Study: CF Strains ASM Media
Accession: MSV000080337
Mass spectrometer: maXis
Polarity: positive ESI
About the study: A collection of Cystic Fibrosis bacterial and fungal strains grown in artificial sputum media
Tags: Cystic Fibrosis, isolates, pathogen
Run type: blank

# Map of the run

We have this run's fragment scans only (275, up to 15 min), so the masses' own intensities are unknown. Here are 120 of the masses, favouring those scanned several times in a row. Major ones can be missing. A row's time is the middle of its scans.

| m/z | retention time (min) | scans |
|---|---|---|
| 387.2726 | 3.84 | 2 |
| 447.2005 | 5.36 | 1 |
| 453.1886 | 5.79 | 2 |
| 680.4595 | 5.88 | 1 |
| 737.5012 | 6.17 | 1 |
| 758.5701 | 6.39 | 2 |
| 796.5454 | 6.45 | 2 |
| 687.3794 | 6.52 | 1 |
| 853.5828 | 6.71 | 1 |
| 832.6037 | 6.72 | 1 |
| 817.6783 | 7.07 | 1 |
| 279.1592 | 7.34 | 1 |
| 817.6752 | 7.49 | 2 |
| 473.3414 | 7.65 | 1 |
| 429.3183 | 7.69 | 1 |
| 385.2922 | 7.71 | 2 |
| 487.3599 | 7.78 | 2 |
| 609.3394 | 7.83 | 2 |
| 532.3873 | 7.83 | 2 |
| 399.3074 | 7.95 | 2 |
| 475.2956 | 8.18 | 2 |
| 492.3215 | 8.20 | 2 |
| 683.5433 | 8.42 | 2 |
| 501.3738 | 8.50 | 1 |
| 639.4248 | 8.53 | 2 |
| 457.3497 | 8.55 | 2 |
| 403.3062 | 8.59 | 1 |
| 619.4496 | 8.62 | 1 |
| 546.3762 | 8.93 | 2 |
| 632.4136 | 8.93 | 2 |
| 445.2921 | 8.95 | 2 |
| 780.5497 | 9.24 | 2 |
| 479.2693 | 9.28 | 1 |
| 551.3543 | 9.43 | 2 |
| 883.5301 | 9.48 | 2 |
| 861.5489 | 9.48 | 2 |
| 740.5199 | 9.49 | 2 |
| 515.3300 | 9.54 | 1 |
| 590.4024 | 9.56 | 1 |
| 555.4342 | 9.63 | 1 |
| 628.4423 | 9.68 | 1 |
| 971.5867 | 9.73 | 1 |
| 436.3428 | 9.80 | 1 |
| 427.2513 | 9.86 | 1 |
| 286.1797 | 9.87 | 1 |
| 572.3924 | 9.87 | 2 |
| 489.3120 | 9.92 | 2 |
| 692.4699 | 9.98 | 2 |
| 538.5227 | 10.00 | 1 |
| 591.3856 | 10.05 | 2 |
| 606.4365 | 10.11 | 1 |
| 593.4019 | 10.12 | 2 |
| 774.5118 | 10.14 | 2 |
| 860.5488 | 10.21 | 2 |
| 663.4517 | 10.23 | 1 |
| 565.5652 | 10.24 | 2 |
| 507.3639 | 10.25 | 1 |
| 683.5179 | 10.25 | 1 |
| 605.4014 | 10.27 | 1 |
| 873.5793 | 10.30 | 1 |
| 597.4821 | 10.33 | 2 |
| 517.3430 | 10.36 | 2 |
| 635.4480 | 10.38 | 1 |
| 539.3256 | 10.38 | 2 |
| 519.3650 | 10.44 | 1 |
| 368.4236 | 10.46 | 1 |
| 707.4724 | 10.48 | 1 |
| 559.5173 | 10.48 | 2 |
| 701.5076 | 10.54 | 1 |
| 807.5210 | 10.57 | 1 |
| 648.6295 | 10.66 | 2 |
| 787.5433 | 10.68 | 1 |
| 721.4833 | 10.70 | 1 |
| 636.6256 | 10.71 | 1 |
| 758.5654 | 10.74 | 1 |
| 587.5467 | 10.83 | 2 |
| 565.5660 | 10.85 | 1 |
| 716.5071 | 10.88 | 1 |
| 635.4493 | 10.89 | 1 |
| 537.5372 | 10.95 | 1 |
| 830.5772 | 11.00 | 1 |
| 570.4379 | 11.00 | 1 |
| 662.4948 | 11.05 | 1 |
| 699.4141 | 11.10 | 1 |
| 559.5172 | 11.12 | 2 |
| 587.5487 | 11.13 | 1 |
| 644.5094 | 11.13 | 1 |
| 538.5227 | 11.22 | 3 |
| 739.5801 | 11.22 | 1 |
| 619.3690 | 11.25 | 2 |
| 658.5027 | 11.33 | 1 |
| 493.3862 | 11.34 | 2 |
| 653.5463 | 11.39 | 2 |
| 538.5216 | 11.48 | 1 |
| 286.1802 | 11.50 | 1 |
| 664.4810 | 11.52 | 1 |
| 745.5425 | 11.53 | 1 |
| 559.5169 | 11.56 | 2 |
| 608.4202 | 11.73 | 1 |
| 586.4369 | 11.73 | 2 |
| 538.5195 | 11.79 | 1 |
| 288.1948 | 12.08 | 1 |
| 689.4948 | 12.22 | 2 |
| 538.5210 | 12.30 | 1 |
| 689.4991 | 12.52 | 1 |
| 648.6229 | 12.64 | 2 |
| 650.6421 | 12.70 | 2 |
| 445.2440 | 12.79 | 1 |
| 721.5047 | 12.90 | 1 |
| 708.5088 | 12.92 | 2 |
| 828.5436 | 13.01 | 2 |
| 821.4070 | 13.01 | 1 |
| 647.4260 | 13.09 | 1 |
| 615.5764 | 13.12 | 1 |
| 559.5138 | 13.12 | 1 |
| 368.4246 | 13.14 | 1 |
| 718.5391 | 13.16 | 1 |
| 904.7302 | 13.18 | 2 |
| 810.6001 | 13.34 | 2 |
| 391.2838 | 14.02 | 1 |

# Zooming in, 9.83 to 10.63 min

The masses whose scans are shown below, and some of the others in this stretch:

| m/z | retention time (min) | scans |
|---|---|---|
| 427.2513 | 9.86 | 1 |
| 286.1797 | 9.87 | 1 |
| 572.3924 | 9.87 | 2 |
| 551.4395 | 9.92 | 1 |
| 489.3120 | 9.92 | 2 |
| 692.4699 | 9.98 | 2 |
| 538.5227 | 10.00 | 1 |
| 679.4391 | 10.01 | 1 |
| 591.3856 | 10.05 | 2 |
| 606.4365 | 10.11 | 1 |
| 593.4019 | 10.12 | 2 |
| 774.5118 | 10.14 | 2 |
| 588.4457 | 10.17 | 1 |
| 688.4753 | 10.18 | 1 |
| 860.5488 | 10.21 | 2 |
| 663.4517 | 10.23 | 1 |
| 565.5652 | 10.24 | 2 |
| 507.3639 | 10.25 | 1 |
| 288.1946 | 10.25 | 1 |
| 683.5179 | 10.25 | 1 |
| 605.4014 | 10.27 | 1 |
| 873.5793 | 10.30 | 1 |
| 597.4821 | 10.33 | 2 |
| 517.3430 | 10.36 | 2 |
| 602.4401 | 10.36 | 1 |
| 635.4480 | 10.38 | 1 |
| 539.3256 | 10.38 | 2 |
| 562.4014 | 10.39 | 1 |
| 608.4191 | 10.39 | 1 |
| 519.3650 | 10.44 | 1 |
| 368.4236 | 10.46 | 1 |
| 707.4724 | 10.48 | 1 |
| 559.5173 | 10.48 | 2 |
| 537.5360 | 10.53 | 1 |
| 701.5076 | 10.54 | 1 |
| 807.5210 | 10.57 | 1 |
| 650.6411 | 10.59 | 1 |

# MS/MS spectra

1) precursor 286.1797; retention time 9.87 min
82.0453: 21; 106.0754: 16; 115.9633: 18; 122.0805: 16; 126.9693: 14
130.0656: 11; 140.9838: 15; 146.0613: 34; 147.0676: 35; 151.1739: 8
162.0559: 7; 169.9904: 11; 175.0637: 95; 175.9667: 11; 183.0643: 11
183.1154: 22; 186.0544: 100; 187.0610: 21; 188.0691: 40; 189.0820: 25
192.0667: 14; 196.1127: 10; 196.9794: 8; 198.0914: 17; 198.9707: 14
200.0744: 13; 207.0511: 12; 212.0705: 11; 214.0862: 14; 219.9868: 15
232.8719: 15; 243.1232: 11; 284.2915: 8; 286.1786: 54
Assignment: C18H24NO2+; most likely C18H23NO2 as [M+H]+. No structure assigned. Estimated probability 0.80.
Peak assignments: 130.0656 C9H8N+; 146.0613 C9H8NO+; 162.0559 C9H8NO2+; 183.1154 C14H15+; 186.0544 C11H8NO2+; 188.0691 C11H10NO2+; 196.1127 C14H14N+; 198.0914 C13H12NO+; 214.0862 C13H12NO2+; 286.1786 C18H24NO2+ precursor
Candidates for C18H23NO2 [M+H]+, with the chance of each: 1-hydroxy-2-(non-1-en-1-yl)quinolin-4-one, CCCCCCCC=Cc1cc(=O)c2ccccc2n1O: 0.15; not listed: 0.85

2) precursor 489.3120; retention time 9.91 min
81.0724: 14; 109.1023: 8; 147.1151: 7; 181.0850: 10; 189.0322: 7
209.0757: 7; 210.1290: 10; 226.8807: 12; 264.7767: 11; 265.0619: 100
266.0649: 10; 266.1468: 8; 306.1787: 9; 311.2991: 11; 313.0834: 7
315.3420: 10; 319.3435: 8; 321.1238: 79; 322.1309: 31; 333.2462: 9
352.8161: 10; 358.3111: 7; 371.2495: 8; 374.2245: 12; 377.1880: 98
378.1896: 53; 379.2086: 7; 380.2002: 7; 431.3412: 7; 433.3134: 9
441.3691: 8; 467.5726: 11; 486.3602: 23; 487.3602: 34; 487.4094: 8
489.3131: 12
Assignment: C29H46O4P+; most likely C29H45O4P as [M+H]+. No structure assigned. Estimated probability 0.89. Likely class: Organic phosphoric acids and derivatives. This scan alone may not settle the call.
Peak assignments: 109.1023 C8H13+; 265.0619 C13H14O4P+; 321.1238 C17H22O4P+; 377.1880 C21H30O4P+; 489.3131 C29H46O4P+ precursor

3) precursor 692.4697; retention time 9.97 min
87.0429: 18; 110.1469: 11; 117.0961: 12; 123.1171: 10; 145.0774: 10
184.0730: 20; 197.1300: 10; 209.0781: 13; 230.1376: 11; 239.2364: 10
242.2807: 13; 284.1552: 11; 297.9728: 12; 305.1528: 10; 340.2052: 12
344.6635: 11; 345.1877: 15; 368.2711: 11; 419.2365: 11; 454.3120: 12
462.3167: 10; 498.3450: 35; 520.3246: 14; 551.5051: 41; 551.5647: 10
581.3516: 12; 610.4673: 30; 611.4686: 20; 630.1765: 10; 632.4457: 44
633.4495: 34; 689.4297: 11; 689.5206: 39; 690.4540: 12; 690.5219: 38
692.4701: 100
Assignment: Losses from the precursor: C2H4O2 to 632.4457. Small ions: 123.1171 C9H15+, 87.0429 C4H7O2+. No formula scored well. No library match.

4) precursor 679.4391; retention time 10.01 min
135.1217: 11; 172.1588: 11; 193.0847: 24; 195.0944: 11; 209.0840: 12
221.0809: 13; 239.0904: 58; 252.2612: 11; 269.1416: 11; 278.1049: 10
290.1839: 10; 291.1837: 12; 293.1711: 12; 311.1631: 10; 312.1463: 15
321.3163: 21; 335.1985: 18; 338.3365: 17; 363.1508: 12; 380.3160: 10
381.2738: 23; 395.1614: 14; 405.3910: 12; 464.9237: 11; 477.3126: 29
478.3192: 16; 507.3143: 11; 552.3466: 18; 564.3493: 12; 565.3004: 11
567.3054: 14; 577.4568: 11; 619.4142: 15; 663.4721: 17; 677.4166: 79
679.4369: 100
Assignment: Losses from the precursor: C2H4O2 to 619.4142. No formula scored well. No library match.

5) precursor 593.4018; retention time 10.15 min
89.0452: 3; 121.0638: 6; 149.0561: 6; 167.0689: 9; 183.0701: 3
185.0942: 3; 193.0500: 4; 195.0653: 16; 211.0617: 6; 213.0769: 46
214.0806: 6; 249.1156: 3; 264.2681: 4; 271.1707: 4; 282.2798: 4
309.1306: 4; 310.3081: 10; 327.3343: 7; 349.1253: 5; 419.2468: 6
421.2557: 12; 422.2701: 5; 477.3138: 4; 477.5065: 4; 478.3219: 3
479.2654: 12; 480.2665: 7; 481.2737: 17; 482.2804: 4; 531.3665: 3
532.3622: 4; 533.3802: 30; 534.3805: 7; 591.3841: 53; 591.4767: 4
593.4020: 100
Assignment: Composition C32H58NaO8+; not identified further. Estimated probability 0.93. Likely class: Carboxylic acids and derivatives.
Peak assignments: 149.0561 C7H10NaO2+; 185.0942 C11H14NaO+; 193.0500 C10H9O4+; 195.0653 C10H11O4+; 211.0617 C10H11O5+; 213.0769 C10H13O5+; 271.1707 C18H23O2+; 309.1306 C14H22NaO6+; 421.2557 C22H38NaO6+; 479.2654 C24H40NaO8+; 481.2737 C24H42NaO8+; 533.3802 C30H54NaO6+; 593.4020 C32H58NaO8+ precursor

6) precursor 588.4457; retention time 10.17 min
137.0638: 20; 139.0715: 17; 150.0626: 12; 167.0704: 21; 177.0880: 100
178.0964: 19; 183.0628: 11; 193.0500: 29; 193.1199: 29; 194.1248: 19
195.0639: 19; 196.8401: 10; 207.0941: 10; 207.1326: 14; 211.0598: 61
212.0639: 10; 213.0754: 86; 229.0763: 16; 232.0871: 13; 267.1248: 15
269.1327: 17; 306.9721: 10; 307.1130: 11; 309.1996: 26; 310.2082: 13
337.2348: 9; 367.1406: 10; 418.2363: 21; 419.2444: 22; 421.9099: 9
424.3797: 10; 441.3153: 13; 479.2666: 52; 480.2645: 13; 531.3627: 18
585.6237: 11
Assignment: Composition C32H62NO8+; not identified further. Another ion of the same compound would help confirm this. Much of the strong signal is not assigned to this ion.

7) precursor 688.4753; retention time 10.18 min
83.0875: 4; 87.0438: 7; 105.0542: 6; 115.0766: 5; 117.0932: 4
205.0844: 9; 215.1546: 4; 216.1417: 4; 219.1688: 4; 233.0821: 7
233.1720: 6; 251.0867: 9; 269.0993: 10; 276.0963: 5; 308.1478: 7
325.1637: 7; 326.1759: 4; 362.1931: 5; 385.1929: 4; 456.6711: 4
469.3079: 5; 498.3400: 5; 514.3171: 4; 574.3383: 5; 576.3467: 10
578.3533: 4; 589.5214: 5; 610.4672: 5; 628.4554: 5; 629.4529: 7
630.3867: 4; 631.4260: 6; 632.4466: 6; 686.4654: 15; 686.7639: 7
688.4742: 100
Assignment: Losses from the precursor: C2H4O2 to 628.4554. Small ions: 115.0766 C6H11O2+, 105.0542 C4H9O3+, 87.0438 C4H7O2+. No formula scored well. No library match.

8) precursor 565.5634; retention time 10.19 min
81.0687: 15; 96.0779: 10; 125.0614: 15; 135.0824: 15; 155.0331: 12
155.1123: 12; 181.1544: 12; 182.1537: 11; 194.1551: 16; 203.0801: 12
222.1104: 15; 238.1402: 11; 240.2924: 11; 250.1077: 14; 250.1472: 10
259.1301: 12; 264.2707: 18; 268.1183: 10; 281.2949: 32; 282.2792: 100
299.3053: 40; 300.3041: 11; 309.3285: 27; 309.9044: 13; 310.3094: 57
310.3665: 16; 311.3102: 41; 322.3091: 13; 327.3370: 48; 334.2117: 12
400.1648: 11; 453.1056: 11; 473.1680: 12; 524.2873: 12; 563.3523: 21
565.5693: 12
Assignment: Tentatively N-[2-(hexadecanoylamino)ethyl]octadecanamide, CCCCCCCCCCCCCCCCCC(=O)NCCNC(=O)CCCCCCCCCCCCCCC or a related isomer (C36H72N2O2, [M+H]+). This scan alone may not settle the call. Estimated probability 0.68.
Peak assignments: 81.0687 C6H9+; 182.1537 C11H20NO+; 194.1551 C12H20NO+; 264.2707 C18H34N+; 281.2949 C18H37N2+; 282.2792 C18H36NO+; 299.3053 C18H39N2O+; 309.3285 C20H41N2+; 310.3094 C20H40NO+; 322.3091 C21H40NO+; 327.3370 C20H43N2O+; 565.5693 C36H73N2O2+ precursor

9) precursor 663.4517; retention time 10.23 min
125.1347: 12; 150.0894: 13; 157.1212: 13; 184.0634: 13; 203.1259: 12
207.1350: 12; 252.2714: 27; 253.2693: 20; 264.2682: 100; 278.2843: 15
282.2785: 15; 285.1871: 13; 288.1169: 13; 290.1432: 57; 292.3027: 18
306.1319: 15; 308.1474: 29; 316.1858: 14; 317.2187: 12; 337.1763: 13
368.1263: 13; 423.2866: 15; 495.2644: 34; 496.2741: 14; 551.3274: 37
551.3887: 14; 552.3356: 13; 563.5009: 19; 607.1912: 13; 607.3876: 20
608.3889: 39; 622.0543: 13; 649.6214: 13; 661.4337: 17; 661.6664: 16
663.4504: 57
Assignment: Composition C42H64O4P+; not identified further. This scan alone may not settle the call. Much of the strong signal is not assigned to this ion.

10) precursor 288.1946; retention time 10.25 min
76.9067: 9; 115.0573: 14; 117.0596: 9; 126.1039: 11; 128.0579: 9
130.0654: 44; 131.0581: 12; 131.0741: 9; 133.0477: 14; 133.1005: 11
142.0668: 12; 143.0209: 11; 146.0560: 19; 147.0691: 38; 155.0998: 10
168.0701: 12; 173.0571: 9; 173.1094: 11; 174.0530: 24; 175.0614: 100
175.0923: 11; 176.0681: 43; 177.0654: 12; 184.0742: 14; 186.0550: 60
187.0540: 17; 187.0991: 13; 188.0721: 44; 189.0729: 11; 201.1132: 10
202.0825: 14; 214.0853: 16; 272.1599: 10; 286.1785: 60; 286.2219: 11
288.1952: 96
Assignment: Tentative composition C18H26NO2+.

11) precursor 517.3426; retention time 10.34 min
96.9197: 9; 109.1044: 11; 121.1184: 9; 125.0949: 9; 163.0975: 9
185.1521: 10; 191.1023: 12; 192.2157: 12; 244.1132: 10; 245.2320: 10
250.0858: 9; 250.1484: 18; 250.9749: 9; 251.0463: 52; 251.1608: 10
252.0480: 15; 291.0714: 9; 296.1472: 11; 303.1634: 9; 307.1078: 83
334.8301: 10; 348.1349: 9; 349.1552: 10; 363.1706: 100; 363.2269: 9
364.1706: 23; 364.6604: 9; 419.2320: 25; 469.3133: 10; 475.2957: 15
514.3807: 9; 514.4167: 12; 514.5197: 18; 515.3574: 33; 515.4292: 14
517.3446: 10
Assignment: C31H50O4P+; most likely C31H49O4P as [M+H]+. No structure assigned. Estimated probability 0.88. Likely class: Organic phosphoric acids and derivatives. This scan alone may not settle the call.
Peak assignments: 125.0949 C8H13O+; 251.0463 C12H12O4P+; 307.1078 C16H20O4P+; 349.1552 C19H26O4P+; 363.1706 C20H28O4P+; 419.2320 C24H36O4P+; 475.2957 C28H44O4P+; 517.3446 C31H50O4P+ precursor
Candidates for C31H49O4P [M+H]+, with the chance of each: CC(C)OP(=O)(Oc1ccc(C(C)(C)C)cc1C(C)(C)C)Oc1ccc(C(C)(C)C)cc1C(C)(C)C (in silico): 0.13; CCCOP(=O)(Oc1ccc(C(C)(C)C)cc1C(C)(C)C)Oc1ccc(C(C)(C)C)cc1C(C)(C)C (in silico): 0.06; not listed: 0.81

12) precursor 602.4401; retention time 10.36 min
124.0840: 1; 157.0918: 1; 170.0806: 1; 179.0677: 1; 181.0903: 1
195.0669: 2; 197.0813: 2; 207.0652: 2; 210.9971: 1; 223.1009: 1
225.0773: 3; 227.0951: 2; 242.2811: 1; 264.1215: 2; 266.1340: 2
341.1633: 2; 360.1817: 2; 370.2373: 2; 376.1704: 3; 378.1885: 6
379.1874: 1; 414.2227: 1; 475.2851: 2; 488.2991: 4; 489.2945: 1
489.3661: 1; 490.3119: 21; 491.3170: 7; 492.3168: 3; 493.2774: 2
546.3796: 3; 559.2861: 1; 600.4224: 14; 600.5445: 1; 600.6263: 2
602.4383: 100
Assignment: Tentative composition C34H61NNaO6+. Estimated probability 0.50.
Peak assignments: 170.0806 C8H12NO3+; 179.0677 C8H12NaO3+; 195.0669 C10H11O4+; 197.0813 C10H13O4+; 207.0652 C11H11O4+; 225.0773 C11H13O5+; 370.2373 C21H33NNaO3+; 376.1704 C18H27NNaO6+; 378.1885 C18H29NNaO6+; 488.2991 C26H43NNaO6+; 490.3119 C26H45NNaO6+; 546.3796 C30H53NNaO6+; 602.4383 C34H61NNaO6+ precursor

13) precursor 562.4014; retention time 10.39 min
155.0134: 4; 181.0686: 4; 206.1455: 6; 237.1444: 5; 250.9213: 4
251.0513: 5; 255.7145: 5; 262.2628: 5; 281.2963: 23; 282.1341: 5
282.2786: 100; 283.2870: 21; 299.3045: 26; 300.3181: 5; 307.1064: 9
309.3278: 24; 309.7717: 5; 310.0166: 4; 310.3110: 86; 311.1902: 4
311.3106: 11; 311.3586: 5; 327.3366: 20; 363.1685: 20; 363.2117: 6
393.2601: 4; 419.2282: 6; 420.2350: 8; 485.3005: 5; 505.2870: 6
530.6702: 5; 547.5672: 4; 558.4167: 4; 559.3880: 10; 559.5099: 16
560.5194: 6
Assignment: Tentative composition C33H57NO4P+. Estimated probability 0.52.
Peak assignments: 282.2786 C18H36NO+; 310.3110 C20H40NO+
Candidates for C33H53O4P [M+NH4]+, with the chance of each: bis(2,4-ditert-butylphenyl) pentyl phosphate, CCCCCOP(=O)(Oc1ccc(C(C)(C)C)cc1C(C)(C)C)Oc1ccc(C(C)(C)C)cc1C(C)(C)C: 0.12; not listed: 0.88

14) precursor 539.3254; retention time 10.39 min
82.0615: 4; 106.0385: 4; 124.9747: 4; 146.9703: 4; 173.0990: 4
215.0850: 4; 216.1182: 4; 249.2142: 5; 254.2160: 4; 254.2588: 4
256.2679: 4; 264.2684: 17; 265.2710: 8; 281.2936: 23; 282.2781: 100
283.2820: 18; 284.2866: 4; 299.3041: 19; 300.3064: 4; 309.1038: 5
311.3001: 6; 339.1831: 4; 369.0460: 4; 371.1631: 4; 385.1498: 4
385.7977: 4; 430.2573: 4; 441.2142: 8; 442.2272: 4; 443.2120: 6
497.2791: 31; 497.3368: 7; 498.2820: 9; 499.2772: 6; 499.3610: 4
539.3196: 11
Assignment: Comes out with scan 11, and together they fit one molecule, C31H49O4P, as [M+H]+ there and [M+Na]+ here. So this ion is probably C31H49NaO4P+.

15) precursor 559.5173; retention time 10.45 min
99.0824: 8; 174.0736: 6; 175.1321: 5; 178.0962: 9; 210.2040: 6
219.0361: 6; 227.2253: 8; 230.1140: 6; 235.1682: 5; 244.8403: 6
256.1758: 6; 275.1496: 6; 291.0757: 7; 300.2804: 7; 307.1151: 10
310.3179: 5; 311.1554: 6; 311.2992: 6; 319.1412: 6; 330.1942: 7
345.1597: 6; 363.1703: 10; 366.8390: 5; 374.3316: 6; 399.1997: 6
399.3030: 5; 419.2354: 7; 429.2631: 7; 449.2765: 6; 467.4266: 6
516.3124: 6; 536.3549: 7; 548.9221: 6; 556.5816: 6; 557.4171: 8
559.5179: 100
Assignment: Composition C34H68N2NaO2+; not identified further. Another ion of the same compound would help confirm this.

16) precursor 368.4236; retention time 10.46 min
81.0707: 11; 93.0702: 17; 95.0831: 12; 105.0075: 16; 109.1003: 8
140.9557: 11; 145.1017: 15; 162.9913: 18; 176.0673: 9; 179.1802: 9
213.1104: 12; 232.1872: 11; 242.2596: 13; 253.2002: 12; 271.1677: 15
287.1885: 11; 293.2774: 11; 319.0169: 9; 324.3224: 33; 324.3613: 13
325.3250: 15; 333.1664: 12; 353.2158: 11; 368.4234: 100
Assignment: Tentative composition C25H54N+. This scan alone may not settle the call. Much of the strong signal is not assigned to this ion.

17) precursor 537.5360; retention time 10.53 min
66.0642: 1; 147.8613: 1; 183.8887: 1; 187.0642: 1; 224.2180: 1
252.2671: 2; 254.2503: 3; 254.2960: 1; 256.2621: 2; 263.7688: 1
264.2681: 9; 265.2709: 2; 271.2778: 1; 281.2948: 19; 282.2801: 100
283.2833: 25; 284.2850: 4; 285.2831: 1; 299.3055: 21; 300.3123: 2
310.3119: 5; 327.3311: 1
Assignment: Tentatively N-[2-(hexadecanoylamino)ethyl]hexadecanamide, CCCCCCCCCCCCCCCC(=O)NCCNC(=O)CCCCCCCCCCCCCCC or a related isomer (C34H68N2O2, [M+H]+). Estimated probability 0.67.
Peak assignments: 264.2681 C18H34N+; 281.2948 C18H37N2+; 282.2801 C18H36NO+; 299.3055 C18H39N2O+; 310.3119 C20H40NO+

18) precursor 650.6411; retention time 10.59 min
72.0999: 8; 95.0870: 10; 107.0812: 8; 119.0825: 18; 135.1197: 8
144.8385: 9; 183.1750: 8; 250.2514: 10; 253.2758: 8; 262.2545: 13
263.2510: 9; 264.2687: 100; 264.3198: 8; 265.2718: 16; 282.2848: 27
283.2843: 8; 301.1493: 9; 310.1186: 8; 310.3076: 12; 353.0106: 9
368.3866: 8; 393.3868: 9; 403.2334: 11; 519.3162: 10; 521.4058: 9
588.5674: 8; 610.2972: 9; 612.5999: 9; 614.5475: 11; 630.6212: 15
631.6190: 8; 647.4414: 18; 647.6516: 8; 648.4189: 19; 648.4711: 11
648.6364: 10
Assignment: Probably Cer 42:1;O2, C42H83NO3, as [M+H]+.

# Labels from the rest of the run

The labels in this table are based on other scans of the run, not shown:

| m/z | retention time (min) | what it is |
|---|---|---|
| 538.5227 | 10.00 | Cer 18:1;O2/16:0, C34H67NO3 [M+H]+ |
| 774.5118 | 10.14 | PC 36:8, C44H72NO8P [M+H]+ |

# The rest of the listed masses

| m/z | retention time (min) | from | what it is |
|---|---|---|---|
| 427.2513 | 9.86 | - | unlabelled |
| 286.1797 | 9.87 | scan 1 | probably C18H23NO2 [M+H]+ |
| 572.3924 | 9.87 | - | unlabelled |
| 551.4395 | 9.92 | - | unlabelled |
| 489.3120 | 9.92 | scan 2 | probably C29H45O4P [M+H]+ |
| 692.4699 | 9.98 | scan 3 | unlabelled |
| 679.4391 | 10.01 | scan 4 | unlabelled |
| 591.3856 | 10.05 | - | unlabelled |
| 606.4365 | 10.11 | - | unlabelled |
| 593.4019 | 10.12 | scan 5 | C32H58NaO8+ |
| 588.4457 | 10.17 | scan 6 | probably C32H62NO8+ (the spectrum may be mixed) |
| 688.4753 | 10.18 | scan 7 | unlabelled |
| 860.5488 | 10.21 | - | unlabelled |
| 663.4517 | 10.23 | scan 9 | probably C42H64O4P+ (the spectrum may be mixed) |
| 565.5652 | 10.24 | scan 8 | tentatively N-[2-(hexadecanoylamino)ethyl]octadecanamide or an isomer, C36H72N2O2 [M+H]+, usually a lab contaminant |
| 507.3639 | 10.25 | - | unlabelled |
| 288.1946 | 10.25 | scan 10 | tentatively C18H26NO2+ |
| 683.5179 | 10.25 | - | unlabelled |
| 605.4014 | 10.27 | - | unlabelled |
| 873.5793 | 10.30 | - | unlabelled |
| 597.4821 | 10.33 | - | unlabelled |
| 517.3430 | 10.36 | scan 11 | probably C31H49O4P [M+H]+ |
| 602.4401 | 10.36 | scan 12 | tentatively C34H61NNaO6+ |
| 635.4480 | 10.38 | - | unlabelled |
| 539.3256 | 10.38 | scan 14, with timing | probably [M+Na]+ of the molecule that gives 517.3430 (C31H49O4P) |
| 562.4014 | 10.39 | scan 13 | tentatively C33H57NO4P+ |
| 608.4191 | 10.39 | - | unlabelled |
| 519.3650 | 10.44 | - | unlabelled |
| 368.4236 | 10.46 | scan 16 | tentatively C25H54N+ (the spectrum may be mixed) |
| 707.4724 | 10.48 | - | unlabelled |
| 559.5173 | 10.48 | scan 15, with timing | probably [M+Na]+ of the molecule that gives 537.5360 (tentatively N-[2-(hexadecanoylamino)ethyl]hexadecanamide or an isomer), usually a lab contaminant |
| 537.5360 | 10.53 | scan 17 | tentatively N-[2-(hexadecanoylamino)ethyl]hexadecanamide or an isomer, C34H68N2O2 [M+H]+, usually a lab contaminant |
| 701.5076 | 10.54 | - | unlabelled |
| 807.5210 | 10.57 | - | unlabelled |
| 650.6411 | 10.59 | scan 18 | likely Cer 42:1;O2, C42H83NO3 [M+H]+ |

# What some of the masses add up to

- At 10.36 min, 2 masses probably come from one molecule, C31H49O4P: 517.3430 [M+H]+ and 539.3256 [M+Na]+.
- At 10.53 min, 2 masses probably come from one molecule, tentatively N-[2-(hexadecanoylamino)ethyl]hexadecanamide or an isomer (C34H68N2O2), usually a lab contaminant: 537.5360 [M+H]+ and 559.5173 [M+Na]+.